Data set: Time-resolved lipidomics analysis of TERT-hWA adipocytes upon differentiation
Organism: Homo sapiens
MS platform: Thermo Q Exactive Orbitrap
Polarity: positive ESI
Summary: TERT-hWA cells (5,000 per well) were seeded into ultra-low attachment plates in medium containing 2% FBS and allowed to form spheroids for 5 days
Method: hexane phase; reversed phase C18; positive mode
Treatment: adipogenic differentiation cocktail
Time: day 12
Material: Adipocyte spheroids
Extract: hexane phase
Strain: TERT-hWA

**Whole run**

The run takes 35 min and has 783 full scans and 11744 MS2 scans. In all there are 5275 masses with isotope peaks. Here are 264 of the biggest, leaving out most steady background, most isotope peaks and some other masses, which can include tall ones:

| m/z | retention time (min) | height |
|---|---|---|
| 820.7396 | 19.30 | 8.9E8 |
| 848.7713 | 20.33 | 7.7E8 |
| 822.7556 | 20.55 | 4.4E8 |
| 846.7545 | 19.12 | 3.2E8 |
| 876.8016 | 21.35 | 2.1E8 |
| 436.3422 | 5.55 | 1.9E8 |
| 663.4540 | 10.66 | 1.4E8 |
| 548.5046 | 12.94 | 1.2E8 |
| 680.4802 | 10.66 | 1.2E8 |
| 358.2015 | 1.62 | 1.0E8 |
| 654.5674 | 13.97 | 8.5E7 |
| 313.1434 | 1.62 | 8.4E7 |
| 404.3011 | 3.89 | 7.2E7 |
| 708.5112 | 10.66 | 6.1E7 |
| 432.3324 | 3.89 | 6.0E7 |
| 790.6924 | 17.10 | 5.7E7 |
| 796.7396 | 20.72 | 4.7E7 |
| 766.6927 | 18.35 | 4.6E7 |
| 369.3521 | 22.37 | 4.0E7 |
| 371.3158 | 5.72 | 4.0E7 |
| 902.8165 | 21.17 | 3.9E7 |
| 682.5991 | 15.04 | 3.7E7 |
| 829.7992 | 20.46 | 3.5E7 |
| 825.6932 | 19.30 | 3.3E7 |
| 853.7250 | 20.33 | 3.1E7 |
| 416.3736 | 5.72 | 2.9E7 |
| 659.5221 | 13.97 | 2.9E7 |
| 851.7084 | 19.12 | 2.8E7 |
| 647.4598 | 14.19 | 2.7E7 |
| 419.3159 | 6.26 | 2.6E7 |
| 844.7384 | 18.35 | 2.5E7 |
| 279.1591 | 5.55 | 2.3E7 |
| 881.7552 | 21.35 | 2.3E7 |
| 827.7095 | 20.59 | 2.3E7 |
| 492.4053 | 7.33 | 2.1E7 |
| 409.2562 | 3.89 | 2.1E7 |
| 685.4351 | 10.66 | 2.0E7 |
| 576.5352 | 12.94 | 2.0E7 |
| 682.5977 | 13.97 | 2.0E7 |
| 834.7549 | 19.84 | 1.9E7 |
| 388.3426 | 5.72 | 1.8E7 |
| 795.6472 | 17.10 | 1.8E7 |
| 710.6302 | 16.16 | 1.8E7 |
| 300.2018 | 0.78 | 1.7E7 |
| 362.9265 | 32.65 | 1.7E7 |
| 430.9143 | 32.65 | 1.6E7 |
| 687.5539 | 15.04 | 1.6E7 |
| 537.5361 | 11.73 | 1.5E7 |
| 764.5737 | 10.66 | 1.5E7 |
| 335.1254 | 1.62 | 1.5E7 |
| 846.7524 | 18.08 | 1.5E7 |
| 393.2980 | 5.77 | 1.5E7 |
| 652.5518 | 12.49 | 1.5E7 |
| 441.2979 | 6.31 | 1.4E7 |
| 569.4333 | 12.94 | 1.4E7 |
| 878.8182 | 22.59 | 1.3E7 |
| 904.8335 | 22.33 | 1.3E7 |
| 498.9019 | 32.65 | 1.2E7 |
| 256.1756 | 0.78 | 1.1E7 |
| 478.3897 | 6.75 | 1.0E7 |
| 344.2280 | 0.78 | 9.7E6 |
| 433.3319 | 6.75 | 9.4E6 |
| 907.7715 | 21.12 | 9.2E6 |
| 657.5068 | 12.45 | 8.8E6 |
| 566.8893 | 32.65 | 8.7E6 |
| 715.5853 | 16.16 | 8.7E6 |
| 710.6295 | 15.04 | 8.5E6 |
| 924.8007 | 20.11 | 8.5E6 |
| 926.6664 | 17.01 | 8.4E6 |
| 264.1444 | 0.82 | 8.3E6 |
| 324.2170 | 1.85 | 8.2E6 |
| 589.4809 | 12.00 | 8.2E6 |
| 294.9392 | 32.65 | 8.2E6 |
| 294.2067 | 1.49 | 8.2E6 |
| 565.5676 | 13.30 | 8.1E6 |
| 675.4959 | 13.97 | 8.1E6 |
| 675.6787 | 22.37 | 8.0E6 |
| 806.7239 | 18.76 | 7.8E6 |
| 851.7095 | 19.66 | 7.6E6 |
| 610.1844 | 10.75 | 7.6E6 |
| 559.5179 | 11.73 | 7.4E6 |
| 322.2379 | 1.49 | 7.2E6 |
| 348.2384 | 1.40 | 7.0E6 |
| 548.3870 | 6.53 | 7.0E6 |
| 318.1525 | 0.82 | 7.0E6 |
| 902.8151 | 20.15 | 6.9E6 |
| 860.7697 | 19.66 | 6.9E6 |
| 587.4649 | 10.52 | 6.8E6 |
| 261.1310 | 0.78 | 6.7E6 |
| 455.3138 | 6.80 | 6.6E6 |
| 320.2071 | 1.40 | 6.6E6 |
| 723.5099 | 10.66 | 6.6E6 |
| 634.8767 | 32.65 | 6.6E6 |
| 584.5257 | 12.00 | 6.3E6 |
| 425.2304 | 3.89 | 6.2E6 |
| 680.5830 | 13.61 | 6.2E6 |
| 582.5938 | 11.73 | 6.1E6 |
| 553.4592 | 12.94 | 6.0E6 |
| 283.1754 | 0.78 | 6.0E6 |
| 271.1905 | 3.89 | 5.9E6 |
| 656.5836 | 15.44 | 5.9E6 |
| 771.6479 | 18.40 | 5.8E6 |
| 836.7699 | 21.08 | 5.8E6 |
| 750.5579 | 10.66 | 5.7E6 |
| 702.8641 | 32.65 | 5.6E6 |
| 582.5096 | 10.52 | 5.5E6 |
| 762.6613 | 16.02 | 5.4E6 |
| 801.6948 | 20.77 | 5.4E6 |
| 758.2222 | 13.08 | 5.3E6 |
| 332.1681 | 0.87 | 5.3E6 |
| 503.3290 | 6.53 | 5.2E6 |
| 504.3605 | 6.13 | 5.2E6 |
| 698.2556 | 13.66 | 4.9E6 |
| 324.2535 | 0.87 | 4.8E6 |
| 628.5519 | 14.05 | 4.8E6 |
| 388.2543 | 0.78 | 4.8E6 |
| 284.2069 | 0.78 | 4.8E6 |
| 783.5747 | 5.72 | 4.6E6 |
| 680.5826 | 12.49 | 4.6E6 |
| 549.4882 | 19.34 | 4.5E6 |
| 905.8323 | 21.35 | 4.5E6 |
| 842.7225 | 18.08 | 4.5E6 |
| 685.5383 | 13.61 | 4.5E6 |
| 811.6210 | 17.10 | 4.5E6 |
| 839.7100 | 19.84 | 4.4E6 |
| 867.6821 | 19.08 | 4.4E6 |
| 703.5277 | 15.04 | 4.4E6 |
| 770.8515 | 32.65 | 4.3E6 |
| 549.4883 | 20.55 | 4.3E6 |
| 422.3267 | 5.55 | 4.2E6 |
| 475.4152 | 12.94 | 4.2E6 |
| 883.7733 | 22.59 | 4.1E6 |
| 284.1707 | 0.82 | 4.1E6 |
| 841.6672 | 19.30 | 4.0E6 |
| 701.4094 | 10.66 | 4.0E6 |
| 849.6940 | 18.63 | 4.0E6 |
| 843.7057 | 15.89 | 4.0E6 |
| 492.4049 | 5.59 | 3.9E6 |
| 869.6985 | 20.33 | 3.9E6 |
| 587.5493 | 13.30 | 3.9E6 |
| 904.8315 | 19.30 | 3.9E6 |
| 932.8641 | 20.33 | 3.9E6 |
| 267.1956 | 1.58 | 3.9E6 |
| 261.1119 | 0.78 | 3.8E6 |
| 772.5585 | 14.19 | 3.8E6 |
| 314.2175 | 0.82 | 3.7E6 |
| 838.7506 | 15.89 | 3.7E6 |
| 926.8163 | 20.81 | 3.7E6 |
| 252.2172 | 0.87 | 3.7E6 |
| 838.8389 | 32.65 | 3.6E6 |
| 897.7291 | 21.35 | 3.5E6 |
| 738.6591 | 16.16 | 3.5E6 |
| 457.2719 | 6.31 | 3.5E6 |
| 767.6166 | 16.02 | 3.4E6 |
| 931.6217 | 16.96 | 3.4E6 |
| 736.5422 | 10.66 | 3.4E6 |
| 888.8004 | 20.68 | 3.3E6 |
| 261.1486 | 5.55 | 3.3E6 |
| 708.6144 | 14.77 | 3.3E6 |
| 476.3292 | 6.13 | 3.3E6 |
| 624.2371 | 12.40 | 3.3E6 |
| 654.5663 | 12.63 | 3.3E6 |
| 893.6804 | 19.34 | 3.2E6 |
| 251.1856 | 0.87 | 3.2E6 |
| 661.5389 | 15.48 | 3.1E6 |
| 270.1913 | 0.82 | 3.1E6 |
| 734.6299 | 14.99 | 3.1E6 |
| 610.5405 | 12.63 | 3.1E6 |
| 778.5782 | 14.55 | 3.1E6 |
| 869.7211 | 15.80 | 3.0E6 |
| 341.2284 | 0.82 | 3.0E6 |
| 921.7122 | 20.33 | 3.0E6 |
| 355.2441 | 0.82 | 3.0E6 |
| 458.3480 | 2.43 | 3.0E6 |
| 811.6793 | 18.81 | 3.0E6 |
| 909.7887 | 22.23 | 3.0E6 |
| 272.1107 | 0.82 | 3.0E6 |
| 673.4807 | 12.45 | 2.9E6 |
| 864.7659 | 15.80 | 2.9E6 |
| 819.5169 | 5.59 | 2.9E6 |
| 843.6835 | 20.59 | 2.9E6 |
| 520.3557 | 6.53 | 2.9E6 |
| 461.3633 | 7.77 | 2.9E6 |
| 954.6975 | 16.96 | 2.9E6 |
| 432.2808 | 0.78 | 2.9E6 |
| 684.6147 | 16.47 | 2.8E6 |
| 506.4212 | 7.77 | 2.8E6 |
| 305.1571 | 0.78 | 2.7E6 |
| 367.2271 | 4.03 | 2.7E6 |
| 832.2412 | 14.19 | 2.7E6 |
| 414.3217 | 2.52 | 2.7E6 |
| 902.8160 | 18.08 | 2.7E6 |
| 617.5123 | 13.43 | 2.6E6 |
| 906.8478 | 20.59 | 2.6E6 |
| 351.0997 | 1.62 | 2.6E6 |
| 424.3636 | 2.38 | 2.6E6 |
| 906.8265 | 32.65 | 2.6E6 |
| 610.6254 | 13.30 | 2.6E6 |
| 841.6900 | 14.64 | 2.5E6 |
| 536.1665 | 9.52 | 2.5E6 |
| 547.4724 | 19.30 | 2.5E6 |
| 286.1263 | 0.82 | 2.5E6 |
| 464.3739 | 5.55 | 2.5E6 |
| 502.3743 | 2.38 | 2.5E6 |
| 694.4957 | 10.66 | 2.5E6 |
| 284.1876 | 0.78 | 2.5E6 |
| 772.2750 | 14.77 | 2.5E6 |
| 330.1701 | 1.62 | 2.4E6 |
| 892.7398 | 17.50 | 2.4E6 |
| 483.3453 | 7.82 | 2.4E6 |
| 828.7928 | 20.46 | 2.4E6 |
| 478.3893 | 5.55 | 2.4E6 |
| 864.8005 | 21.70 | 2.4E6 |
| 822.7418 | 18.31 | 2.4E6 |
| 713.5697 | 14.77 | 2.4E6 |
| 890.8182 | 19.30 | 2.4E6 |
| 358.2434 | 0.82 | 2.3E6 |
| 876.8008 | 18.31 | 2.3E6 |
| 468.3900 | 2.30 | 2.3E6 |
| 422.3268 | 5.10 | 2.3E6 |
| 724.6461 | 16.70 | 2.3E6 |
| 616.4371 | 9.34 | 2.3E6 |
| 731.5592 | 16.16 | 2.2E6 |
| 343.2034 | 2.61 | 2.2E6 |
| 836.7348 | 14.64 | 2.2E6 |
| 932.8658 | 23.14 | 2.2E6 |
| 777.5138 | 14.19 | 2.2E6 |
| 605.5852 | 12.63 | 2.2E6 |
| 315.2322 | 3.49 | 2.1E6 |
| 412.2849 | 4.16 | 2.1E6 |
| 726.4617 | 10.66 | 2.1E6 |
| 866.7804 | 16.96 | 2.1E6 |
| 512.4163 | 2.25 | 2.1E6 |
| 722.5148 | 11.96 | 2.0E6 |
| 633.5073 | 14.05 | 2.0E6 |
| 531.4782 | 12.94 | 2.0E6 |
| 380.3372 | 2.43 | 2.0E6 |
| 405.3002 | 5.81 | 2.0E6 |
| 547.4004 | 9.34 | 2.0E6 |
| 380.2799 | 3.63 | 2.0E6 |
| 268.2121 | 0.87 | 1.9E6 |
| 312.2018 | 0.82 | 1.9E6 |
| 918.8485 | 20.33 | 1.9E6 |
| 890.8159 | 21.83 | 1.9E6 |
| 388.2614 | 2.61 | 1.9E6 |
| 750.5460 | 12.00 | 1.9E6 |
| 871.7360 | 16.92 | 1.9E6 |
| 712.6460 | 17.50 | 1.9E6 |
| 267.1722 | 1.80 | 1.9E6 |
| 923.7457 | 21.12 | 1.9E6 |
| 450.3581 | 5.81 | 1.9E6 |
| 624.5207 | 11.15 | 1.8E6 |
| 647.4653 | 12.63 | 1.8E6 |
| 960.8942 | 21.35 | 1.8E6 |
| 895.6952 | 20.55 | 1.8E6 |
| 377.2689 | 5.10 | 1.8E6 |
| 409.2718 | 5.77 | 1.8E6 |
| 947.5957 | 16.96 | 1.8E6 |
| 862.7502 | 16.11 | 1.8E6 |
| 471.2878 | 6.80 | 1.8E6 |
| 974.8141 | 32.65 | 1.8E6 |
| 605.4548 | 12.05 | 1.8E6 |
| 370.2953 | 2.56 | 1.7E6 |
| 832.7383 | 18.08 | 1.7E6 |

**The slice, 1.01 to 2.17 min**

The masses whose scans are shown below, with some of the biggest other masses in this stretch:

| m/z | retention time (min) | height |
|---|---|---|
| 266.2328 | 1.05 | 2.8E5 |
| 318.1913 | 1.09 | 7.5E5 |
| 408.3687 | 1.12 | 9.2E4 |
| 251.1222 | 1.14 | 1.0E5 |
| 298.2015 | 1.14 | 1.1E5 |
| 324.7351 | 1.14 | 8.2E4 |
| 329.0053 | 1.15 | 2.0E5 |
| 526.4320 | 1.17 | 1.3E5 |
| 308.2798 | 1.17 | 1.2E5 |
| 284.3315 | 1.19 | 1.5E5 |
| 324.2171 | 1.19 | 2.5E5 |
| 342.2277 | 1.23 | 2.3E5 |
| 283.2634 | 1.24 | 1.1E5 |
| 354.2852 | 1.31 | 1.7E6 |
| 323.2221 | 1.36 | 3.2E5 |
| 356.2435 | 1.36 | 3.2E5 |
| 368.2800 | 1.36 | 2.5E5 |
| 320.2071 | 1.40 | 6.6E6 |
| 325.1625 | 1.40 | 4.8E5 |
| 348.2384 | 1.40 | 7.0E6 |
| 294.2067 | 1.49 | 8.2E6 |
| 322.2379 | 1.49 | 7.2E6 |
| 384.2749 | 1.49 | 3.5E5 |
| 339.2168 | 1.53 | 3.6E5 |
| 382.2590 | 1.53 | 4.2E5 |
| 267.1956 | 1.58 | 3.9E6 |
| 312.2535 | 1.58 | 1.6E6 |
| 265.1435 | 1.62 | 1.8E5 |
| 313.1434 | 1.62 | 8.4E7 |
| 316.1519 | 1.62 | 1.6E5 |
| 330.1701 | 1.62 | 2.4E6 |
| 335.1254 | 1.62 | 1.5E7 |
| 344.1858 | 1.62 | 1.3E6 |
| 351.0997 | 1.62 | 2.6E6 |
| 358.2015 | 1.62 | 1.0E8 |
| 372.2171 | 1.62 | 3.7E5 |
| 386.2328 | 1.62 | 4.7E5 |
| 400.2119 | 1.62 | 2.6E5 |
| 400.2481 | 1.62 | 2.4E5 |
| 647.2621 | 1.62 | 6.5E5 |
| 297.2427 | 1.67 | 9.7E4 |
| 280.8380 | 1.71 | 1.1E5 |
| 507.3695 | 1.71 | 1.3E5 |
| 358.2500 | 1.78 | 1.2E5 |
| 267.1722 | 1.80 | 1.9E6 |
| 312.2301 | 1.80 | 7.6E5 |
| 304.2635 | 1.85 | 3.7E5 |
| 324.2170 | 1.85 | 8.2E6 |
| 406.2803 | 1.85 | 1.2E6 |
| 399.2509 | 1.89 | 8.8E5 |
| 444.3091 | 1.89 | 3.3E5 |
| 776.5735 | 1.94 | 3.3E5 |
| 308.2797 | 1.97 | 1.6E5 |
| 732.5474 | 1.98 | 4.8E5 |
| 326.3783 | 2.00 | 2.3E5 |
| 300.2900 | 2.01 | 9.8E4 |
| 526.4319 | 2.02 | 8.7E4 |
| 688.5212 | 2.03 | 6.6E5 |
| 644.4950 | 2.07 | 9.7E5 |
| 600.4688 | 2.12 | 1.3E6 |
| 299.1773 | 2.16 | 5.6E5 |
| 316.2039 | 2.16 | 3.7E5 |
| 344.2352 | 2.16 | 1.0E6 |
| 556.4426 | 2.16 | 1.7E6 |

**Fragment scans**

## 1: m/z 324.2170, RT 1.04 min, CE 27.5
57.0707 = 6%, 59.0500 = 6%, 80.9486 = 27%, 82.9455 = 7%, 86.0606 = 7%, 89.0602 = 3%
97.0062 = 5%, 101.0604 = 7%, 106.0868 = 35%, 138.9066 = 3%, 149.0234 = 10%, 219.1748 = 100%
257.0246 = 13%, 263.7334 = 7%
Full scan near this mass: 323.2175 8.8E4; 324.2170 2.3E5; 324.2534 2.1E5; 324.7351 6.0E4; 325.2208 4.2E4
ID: Ion formula probably C18H30NO4+. Confidence 0.57. The spectrum may be mixed.
Annotated peaks:
  57.0707: C4H9+
  59.0500: C3H7O+
  101.0604: C5H9O2+
  149.0234: C8H5O3+
  219.1748: C15H23O+

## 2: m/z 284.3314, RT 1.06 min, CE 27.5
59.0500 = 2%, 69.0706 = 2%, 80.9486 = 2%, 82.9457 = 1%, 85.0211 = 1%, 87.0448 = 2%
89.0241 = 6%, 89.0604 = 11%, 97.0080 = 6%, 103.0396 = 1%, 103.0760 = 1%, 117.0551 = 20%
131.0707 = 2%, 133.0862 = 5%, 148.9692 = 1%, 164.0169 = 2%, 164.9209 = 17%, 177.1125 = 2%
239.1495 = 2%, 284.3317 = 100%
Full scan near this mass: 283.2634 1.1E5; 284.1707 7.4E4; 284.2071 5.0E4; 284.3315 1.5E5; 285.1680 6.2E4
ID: Ion formula probably C19H42N+. This spectrum alone may not be enough to confirm it. The spectrum may be mixed.

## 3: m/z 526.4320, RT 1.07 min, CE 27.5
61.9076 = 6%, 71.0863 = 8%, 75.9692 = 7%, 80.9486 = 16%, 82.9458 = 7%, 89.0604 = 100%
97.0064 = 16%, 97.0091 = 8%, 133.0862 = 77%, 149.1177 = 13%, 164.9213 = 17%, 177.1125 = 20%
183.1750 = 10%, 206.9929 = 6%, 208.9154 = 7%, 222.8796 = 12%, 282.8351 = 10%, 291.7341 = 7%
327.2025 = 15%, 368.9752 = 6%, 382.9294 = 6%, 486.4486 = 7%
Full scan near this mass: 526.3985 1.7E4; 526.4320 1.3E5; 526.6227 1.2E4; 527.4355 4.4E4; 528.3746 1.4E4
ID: Likely formula C27H56O8 ([M+NH4]+, ion C27H60NO8+). Confidence 0.87.
Annotated peaks:
  71.0863: C5H11+
  149.1177: C7H17O3+
  183.1750: C12H23O+
  327.2025: C14H31O8+
Possible structures for C27H56O8 [M+NH4]+ (probability):
  CCCCCCCCCCCCCOCCOCCOCCOCCOCCOCCOCCO: 0.26
  CC(C)CCCCCCCCCCOCCOCCOCCOCCOCCOCCOCCO: 0.07
  CCCCCCCCCCCC(C)OCCOCCOCCOCCOCCOCCOCCO (in silico): 0.04
  none of these: 0.63

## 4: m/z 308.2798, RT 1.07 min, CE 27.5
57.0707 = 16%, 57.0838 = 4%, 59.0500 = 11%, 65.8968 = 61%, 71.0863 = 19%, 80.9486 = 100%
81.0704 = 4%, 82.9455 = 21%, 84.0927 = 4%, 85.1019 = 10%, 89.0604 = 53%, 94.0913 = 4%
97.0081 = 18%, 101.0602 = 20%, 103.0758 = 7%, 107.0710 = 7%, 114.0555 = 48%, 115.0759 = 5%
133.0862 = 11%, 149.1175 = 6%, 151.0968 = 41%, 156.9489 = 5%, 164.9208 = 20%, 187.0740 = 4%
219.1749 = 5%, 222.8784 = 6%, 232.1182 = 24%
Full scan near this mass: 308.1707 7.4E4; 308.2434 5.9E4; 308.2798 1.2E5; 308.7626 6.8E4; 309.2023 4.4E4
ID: Likely formula C16H34O4 ([M+NH4]+, ion C16H38NO4+). Much of the strong signal is not assigned to this ion. The spectrum may be mixed.

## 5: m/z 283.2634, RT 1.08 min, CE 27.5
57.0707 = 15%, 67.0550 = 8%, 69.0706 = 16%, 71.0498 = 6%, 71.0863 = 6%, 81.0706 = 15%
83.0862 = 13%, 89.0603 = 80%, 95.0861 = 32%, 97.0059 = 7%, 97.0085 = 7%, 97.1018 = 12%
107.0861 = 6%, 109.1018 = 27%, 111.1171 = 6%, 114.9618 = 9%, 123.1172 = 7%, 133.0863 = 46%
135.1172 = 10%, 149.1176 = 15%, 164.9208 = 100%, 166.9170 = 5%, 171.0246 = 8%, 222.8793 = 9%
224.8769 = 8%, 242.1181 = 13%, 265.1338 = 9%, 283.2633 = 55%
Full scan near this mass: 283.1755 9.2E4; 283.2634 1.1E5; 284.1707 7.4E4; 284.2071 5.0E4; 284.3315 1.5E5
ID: Likely formula C18H34O2 ([M+H]+, ion C18H35O2+). Confidence 0.83. The spectrum may be mixed.
Annotated peaks:
  57.0707: C4H9+
  67.0550: C5H7+
  69.0706: C5H9+
  71.0498: C4H7O+
  71.0863: C5H11+
  81.0706: C6H9+
  83.0862: C6H11+
  95.0861: C7H11+
  97.1018: C7H13+
  107.0861: C8H11+
  109.1018: C8H13+
  111.1171: C8H15+
  123.1172: C9H15+
  135.1172: C10H15+
  283.2633: C18H35O2+ precursor

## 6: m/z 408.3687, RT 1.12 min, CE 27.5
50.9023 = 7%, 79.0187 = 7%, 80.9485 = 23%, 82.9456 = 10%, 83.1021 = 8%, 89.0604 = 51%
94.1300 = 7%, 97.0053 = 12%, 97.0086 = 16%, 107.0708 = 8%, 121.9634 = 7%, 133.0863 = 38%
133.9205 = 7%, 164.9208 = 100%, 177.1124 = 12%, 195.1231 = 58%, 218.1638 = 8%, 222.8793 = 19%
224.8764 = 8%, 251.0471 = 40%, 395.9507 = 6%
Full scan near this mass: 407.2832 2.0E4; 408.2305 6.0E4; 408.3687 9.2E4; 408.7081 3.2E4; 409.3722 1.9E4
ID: Ion formula probably C22H50NO5+. This spectrum alone may not be enough to confirm it. Much of the strong signal is not assigned to this ion. The spectrum may be mixed.

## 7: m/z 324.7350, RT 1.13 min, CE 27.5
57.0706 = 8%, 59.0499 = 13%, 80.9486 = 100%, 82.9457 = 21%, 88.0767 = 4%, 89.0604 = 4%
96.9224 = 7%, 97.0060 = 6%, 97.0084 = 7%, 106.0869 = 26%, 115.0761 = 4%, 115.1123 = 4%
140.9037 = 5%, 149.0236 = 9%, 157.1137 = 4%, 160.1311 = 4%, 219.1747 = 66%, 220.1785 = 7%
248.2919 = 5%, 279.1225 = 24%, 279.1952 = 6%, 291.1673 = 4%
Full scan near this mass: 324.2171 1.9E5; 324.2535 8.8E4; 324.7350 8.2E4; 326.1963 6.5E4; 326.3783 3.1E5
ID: Fragments with one fitting formula: 106.0869 C4H12NO2+, 59.0499 C3H7O+, 57.0706 C4H9+. Formula: undetermined. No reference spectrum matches. The spectrum may be mixed.

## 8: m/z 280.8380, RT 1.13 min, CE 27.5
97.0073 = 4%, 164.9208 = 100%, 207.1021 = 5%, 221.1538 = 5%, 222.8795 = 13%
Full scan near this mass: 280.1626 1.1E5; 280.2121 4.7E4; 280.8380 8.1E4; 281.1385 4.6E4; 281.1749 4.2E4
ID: Likely inorganic or metal-containing ion. Confidence 0.80. The spectrum may be mixed.

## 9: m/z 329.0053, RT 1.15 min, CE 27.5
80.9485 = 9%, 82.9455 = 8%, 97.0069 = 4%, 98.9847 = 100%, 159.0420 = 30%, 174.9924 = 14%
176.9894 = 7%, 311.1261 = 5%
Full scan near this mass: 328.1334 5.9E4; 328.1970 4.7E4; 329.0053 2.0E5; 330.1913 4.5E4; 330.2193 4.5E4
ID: Ion formula probably C9H19Cl3O4P+. What was isolated is the M+2 isotope of that ion.

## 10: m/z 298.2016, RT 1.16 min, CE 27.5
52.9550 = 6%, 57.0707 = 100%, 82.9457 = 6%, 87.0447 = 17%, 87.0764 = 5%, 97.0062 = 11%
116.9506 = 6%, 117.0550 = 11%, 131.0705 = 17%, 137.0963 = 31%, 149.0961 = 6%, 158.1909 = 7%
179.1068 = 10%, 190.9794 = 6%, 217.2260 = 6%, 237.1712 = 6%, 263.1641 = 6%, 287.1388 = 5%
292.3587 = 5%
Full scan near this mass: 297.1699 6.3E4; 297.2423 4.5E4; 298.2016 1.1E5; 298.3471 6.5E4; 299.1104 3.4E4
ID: Likely formula C16H24O4 ([M+NH4]+, ion C16H28NO4+). Confidence 0.84. The spectrum may be mixed.
Annotated peaks:
  57.0707: C4H9+
  87.0447: C4H7O2+
  117.0550: C5H9O3+
  131.0705: C6H11O3+
  137.0963: C9H13O+
  149.0961: C10H13O+
  158.1909: C10H24N+
  179.1068: C11H15O2+

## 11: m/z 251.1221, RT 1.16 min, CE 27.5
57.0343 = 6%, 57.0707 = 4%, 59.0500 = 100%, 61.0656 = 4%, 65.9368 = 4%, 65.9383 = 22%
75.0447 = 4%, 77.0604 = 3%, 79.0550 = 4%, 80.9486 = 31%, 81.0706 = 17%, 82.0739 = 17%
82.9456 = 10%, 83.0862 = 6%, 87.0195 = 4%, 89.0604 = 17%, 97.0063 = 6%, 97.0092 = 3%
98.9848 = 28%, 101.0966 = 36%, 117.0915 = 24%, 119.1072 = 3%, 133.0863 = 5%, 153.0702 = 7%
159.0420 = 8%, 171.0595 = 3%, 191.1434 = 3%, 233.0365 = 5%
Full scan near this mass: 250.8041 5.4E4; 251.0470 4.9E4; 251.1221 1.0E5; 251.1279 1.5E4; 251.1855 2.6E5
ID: Fragments with one fitting formula: 83.0862 C6H11+, 81.0706 C6H9+, 59.0500 C3H7O+, 57.0343 C3H5O+. Formula: undetermined. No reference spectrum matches. The spectrum may be mixed.

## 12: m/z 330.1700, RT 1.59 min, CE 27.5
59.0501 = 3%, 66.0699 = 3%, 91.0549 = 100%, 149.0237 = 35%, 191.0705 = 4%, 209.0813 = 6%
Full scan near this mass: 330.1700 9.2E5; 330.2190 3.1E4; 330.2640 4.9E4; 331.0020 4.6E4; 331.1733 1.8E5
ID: Ion formula C19H24NO4+; adduct and structure open. Confidence 0.99.
Annotated peaks:
  91.0549: C7H7+
  149.0237: C8H5O3+
  209.0813: C11H13O4+

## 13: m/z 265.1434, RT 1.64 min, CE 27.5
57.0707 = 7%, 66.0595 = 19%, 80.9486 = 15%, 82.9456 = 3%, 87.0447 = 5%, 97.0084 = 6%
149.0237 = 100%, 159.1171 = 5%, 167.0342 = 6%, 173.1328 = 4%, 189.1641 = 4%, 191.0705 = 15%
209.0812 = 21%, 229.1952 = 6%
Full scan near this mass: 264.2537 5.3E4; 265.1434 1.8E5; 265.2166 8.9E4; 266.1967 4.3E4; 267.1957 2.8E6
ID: Likely formula C15H20O4 ([M+H]+, ion C15H21O4+). Confidence 0.97. Class: Benzene and substituted derivatives.
Annotated peaks:
  57.0707: C4H9+
  87.0447: C4H7O2+
  149.0237: C8H5O3+
  159.1171: C12H15+
  167.0342: C8H7O4+ (loss of C7H14)
  191.0705: C11H11O3+ (loss of C4H10O)
  209.0812: C11H13O4+ (loss of C4H8)

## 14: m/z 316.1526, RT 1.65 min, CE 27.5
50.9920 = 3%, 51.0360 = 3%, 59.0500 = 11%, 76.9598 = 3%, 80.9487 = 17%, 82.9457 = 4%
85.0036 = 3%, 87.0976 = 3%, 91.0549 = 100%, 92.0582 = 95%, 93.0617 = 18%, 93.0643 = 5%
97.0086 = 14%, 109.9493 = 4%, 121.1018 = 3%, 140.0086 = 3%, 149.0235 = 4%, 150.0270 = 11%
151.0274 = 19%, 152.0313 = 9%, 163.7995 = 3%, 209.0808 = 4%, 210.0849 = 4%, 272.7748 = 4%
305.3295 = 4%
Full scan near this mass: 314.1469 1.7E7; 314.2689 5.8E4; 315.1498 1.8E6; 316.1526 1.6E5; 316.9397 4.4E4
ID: Fragments with one fitting formula: 91.0549 C7H7+, 59.0500 C3H7O+. Possible markers: 91.0549 (benzyl or tropylium). Formula: undetermined. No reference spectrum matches.

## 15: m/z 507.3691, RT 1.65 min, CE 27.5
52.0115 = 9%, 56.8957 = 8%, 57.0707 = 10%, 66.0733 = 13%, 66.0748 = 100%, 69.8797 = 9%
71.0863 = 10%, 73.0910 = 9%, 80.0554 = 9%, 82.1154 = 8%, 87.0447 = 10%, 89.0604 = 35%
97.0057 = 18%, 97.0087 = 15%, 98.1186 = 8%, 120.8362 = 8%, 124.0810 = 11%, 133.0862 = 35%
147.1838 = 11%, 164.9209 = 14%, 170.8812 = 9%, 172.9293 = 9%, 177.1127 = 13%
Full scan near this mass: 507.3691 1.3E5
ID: Fragments with one fitting formula: 89.0604 C4H9O2+, 87.0447 C4H7O2+, 71.0863 C5H11+, 57.0707 C4H9+. Possible markers: 89.0604 (polyethylene glycol unit). Formula: undetermined. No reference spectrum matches.

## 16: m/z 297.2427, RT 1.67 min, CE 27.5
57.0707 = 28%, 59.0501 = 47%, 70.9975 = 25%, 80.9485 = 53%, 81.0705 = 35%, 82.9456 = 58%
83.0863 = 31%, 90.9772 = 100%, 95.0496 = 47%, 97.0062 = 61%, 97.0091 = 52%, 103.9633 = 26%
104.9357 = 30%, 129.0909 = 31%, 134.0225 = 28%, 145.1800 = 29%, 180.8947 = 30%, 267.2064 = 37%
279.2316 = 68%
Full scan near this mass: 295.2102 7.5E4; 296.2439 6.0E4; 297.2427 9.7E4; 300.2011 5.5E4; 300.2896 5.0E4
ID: Ion formula probably C18H33O3+.

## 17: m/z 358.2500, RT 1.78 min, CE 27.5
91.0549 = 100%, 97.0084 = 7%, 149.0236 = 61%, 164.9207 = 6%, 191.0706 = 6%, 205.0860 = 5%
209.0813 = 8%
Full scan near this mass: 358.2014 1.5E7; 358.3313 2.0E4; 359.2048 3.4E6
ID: Fragments with one fitting formula: 91.0549 C7H7+. Possible markers: 91.0549 (benzyl or tropylium). Formula candidates: C19H37NO3P+ 0.09. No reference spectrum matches. The spectrum may be mixed.

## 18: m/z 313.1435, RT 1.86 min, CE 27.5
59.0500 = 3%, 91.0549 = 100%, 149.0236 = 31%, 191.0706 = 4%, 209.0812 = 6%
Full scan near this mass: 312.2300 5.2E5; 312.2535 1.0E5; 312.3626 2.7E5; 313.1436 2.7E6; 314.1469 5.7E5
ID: This mass peaks at the same time as that of scan 12, and the two masses fit one molecule, C19H20O4, as [M+NH4]+ there and [M+H]+ here. [M+H]+ of C19H20O4; probably Benzyl butyl phthalate, CCCCOC(=O)c1ccccc1C(=O)OCc1ccccc1 or a near isomer. Confidence 0.83. Class: Benzene and substituted derivatives.
Annotated peaks:
  91.0549: C7H7+
  149.0236: C8H5O3+
  209.0812: C11H13O4+

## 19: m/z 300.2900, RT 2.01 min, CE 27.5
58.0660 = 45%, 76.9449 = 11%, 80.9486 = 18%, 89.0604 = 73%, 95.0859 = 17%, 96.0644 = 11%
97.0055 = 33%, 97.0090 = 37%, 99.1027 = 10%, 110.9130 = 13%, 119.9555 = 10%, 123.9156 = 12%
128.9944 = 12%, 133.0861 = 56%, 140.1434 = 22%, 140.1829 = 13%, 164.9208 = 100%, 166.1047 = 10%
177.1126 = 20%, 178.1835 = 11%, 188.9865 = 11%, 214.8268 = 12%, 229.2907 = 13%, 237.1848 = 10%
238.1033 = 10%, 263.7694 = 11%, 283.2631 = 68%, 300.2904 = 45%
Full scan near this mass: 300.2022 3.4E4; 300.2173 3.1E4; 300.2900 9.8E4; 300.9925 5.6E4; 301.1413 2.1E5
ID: Ion formula C18H38NO2+; adduct and structure open. Much of the strong signal is not assigned to this ion. The spectrum may be mixed.

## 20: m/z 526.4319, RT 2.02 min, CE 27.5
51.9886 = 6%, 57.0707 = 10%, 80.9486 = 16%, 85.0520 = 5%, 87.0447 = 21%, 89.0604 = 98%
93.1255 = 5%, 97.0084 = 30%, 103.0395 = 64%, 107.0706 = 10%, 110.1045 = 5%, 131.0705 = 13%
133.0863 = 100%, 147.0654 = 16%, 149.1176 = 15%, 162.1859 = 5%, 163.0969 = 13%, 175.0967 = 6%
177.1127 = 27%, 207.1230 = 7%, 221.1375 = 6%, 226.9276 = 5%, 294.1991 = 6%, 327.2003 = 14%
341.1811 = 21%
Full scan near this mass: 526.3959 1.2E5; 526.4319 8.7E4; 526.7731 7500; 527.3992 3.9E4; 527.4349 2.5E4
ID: Tentatively CCCCCCCCCCCCCOCCOCCOCCOCCOCCOCCOCCO or a related isomer (C27H56O8, [M+NH4]+). Confidence 0.53. Class: Organooxygen compounds. The spectrum may be mixed.
Annotated peaks:
  57.0707: C4H9+
  87.0447: C4H7O2+
  103.0395: C4H7O3+
  107.0706: C4H11O3+
  131.0705: C6H11O3+
  147.0654: C6H11O4+
  149.1176: C7H17O3+
  163.0969: C7H15O4+
  175.0967: C8H15O4+
  207.1230: C9H19O5+

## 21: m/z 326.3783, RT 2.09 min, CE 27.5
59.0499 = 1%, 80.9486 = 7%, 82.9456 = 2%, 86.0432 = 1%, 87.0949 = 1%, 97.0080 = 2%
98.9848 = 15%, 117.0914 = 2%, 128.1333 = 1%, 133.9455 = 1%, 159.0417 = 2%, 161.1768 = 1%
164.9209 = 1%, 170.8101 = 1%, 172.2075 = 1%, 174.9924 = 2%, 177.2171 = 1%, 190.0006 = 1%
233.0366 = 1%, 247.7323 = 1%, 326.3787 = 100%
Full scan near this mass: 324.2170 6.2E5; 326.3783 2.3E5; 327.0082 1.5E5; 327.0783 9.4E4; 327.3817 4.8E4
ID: Fragments with one fitting formula: 172.2075 C11H26N+, 117.0914 C6H13O2+, 59.0499 C3H7O+. Formula: undetermined. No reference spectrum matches.

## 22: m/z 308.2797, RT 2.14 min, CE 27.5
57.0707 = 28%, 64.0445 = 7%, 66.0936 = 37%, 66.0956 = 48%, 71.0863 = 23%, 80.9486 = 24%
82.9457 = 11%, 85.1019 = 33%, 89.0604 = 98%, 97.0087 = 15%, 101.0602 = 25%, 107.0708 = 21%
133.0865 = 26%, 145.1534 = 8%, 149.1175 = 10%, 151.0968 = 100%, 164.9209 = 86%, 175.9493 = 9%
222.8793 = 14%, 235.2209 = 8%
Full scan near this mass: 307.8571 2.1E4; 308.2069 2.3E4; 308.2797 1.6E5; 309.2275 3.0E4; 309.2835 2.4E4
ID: Likely formula C16H34O4 ([M+NH4]+, ion C16H38NO4+). Confidence 0.80.
Annotated peaks:
  57.0707: C4H9+
  71.0863: C5H11+
  85.1019: C6H13+
  101.0602: C5H9O2+
  107.0708: C4H11O3+
  149.1175: C7H17O3+
  151.0968: C6H15O4+

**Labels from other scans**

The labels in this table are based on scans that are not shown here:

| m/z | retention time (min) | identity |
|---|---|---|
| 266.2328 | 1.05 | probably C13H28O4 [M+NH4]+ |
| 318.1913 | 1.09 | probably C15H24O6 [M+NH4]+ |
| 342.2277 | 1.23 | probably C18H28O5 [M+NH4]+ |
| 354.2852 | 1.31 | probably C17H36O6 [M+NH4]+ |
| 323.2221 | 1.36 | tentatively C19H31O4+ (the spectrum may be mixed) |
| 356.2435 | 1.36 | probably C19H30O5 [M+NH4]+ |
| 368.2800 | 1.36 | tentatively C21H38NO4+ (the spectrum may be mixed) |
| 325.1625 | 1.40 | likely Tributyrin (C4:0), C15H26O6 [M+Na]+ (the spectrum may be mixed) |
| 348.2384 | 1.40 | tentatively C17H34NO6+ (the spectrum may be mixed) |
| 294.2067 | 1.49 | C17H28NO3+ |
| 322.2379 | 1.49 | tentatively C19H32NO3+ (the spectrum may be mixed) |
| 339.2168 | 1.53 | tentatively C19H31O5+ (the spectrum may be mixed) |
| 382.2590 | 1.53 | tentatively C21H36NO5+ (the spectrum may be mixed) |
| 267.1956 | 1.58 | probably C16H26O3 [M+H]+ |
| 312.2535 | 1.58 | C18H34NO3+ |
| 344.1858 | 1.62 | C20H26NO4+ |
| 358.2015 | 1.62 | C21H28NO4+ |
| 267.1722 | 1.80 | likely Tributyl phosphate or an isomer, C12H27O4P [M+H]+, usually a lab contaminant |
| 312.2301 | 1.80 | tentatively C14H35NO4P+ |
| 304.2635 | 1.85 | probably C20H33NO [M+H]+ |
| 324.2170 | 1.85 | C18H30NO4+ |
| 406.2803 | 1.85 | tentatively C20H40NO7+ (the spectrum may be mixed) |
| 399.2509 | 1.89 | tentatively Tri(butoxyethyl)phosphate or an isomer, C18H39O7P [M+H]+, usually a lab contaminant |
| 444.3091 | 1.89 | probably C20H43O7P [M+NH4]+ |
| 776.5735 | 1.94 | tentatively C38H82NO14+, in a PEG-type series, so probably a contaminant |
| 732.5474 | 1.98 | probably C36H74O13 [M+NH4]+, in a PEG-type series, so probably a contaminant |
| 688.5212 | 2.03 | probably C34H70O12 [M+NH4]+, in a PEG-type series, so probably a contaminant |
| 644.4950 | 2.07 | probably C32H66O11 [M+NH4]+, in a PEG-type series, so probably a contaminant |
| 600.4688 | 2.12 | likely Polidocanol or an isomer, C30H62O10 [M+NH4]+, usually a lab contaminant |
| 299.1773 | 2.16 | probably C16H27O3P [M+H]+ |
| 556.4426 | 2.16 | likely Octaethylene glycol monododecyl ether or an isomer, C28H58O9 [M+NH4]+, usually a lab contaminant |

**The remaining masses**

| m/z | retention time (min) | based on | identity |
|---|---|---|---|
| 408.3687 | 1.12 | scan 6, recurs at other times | tentatively C22H50NO5+ (the spectrum may be mixed) (perhaps background, or a peak's tail) |
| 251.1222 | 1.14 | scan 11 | unknown |
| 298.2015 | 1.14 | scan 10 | probably C16H24O4 [M+NH4]+ (the spectrum may be mixed) |
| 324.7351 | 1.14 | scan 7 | unknown |
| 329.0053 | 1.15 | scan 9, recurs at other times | perhaps an isotope peak of C9H19Cl3O4P+ (perhaps background, or a peak's tail) |
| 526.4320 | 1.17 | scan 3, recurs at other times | probably C27H56O8 [M+NH4]+ (perhaps background, or a peak's tail) |
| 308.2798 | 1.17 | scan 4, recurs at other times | probably C16H34O4 [M+NH4]+ (the spectrum may be mixed) (perhaps background, or a peak's tail) |
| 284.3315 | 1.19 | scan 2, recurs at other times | tentatively C19H42N+ (the spectrum may be mixed) (perhaps background, or a peak's tail) |
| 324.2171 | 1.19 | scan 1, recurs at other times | tentatively C18H30NO4+ (the spectrum may be mixed) (perhaps background, or a peak's tail) |
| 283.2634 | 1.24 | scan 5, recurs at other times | probably C18H34O2 [M+H]+ (the spectrum may be mixed) (perhaps background, or a peak's tail) |
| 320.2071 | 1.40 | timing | probably [M+NH4]+ of the molecule that gives 325.1625 (likely Tributyrin (C4:0)) |
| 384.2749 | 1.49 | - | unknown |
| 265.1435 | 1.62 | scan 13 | probably C15H20O4 [M+H]+ |
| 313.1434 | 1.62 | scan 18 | likely Benzyl butyl phthalate or an isomer, C19H20O4 [M+H]+, usually a lab contaminant |
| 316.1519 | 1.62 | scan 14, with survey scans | probably an isotope peak of 313.1434 |
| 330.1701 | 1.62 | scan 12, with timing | probably [M+NH4]+ of the molecule that gives 313.1434 (likely Benzyl butyl phthalate or an isomer), usually a lab contaminant |
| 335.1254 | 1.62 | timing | probably [M+Na]+ of the molecule that gives 313.1434 (likely Benzyl butyl phthalate or an isomer), usually a lab contaminant |
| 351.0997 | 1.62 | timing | probably [M+K]+ of the molecule that gives 313.1434 (likely Benzyl butyl phthalate or an isomer), usually a lab contaminant |
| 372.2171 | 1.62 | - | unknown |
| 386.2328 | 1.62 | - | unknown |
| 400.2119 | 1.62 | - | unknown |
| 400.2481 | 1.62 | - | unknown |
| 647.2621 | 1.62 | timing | probably [2M+Na]+ of the molecule that gives 313.1434 (likely Benzyl butyl phthalate or an isomer), usually a lab contaminant |
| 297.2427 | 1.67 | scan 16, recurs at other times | tentatively C18H33O3+ (perhaps background, or a peak's tail) |
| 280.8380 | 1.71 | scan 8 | probably an inorganic or metal-containing ion |
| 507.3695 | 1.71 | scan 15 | unknown |
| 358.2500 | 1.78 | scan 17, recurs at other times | unknown (perhaps background, or a peak's tail) |
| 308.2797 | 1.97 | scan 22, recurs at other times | probably C16H34O4 [M+NH4]+ (perhaps background, or a peak's tail) |
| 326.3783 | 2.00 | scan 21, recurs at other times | unknown (perhaps background, or a peak's tail) |
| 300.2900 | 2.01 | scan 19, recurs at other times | probably C18H38NO2+ (the spectrum may be mixed) (perhaps background, or a peak's tail) |
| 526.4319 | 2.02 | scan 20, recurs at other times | tentatively CCCCCCCCCCCCCOCCOCCOCCOCCOCCOCCOCCO or an isomer, C27H56O8 [M+NH4]+ (the spectrum may be mixed), usually a lab contaminant (perhaps background, or a peak's tail) |
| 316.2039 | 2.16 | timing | probably [M+NH4]+ of the molecule that gives 299.1773 (C16H27O3P) |
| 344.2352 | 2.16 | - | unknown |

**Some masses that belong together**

- At 1.40 min, 2 masses probably come from one molecule, likely Tributyrin (C4:0) (C15H26O6): 325.1625 [M+Na]+ and 320.2071 [M+NH4]+.
- At 1.62 min, 5 masses probably come from one molecule, likely Benzyl butyl phthalate or an isomer (C19H20O4), usually a lab contaminant: 313.1434 [M+H]+, 335.1254 [M+Na]+, 330.1701 [M+NH4]+, 351.0997 [M+K]+ and 647.2621 [2M+Na]+.
- At 2.16 min, 2 masses probably come from one molecule, C16H27O3P: 299.1773 [M+H]+ and 316.2039 [M+NH4]+.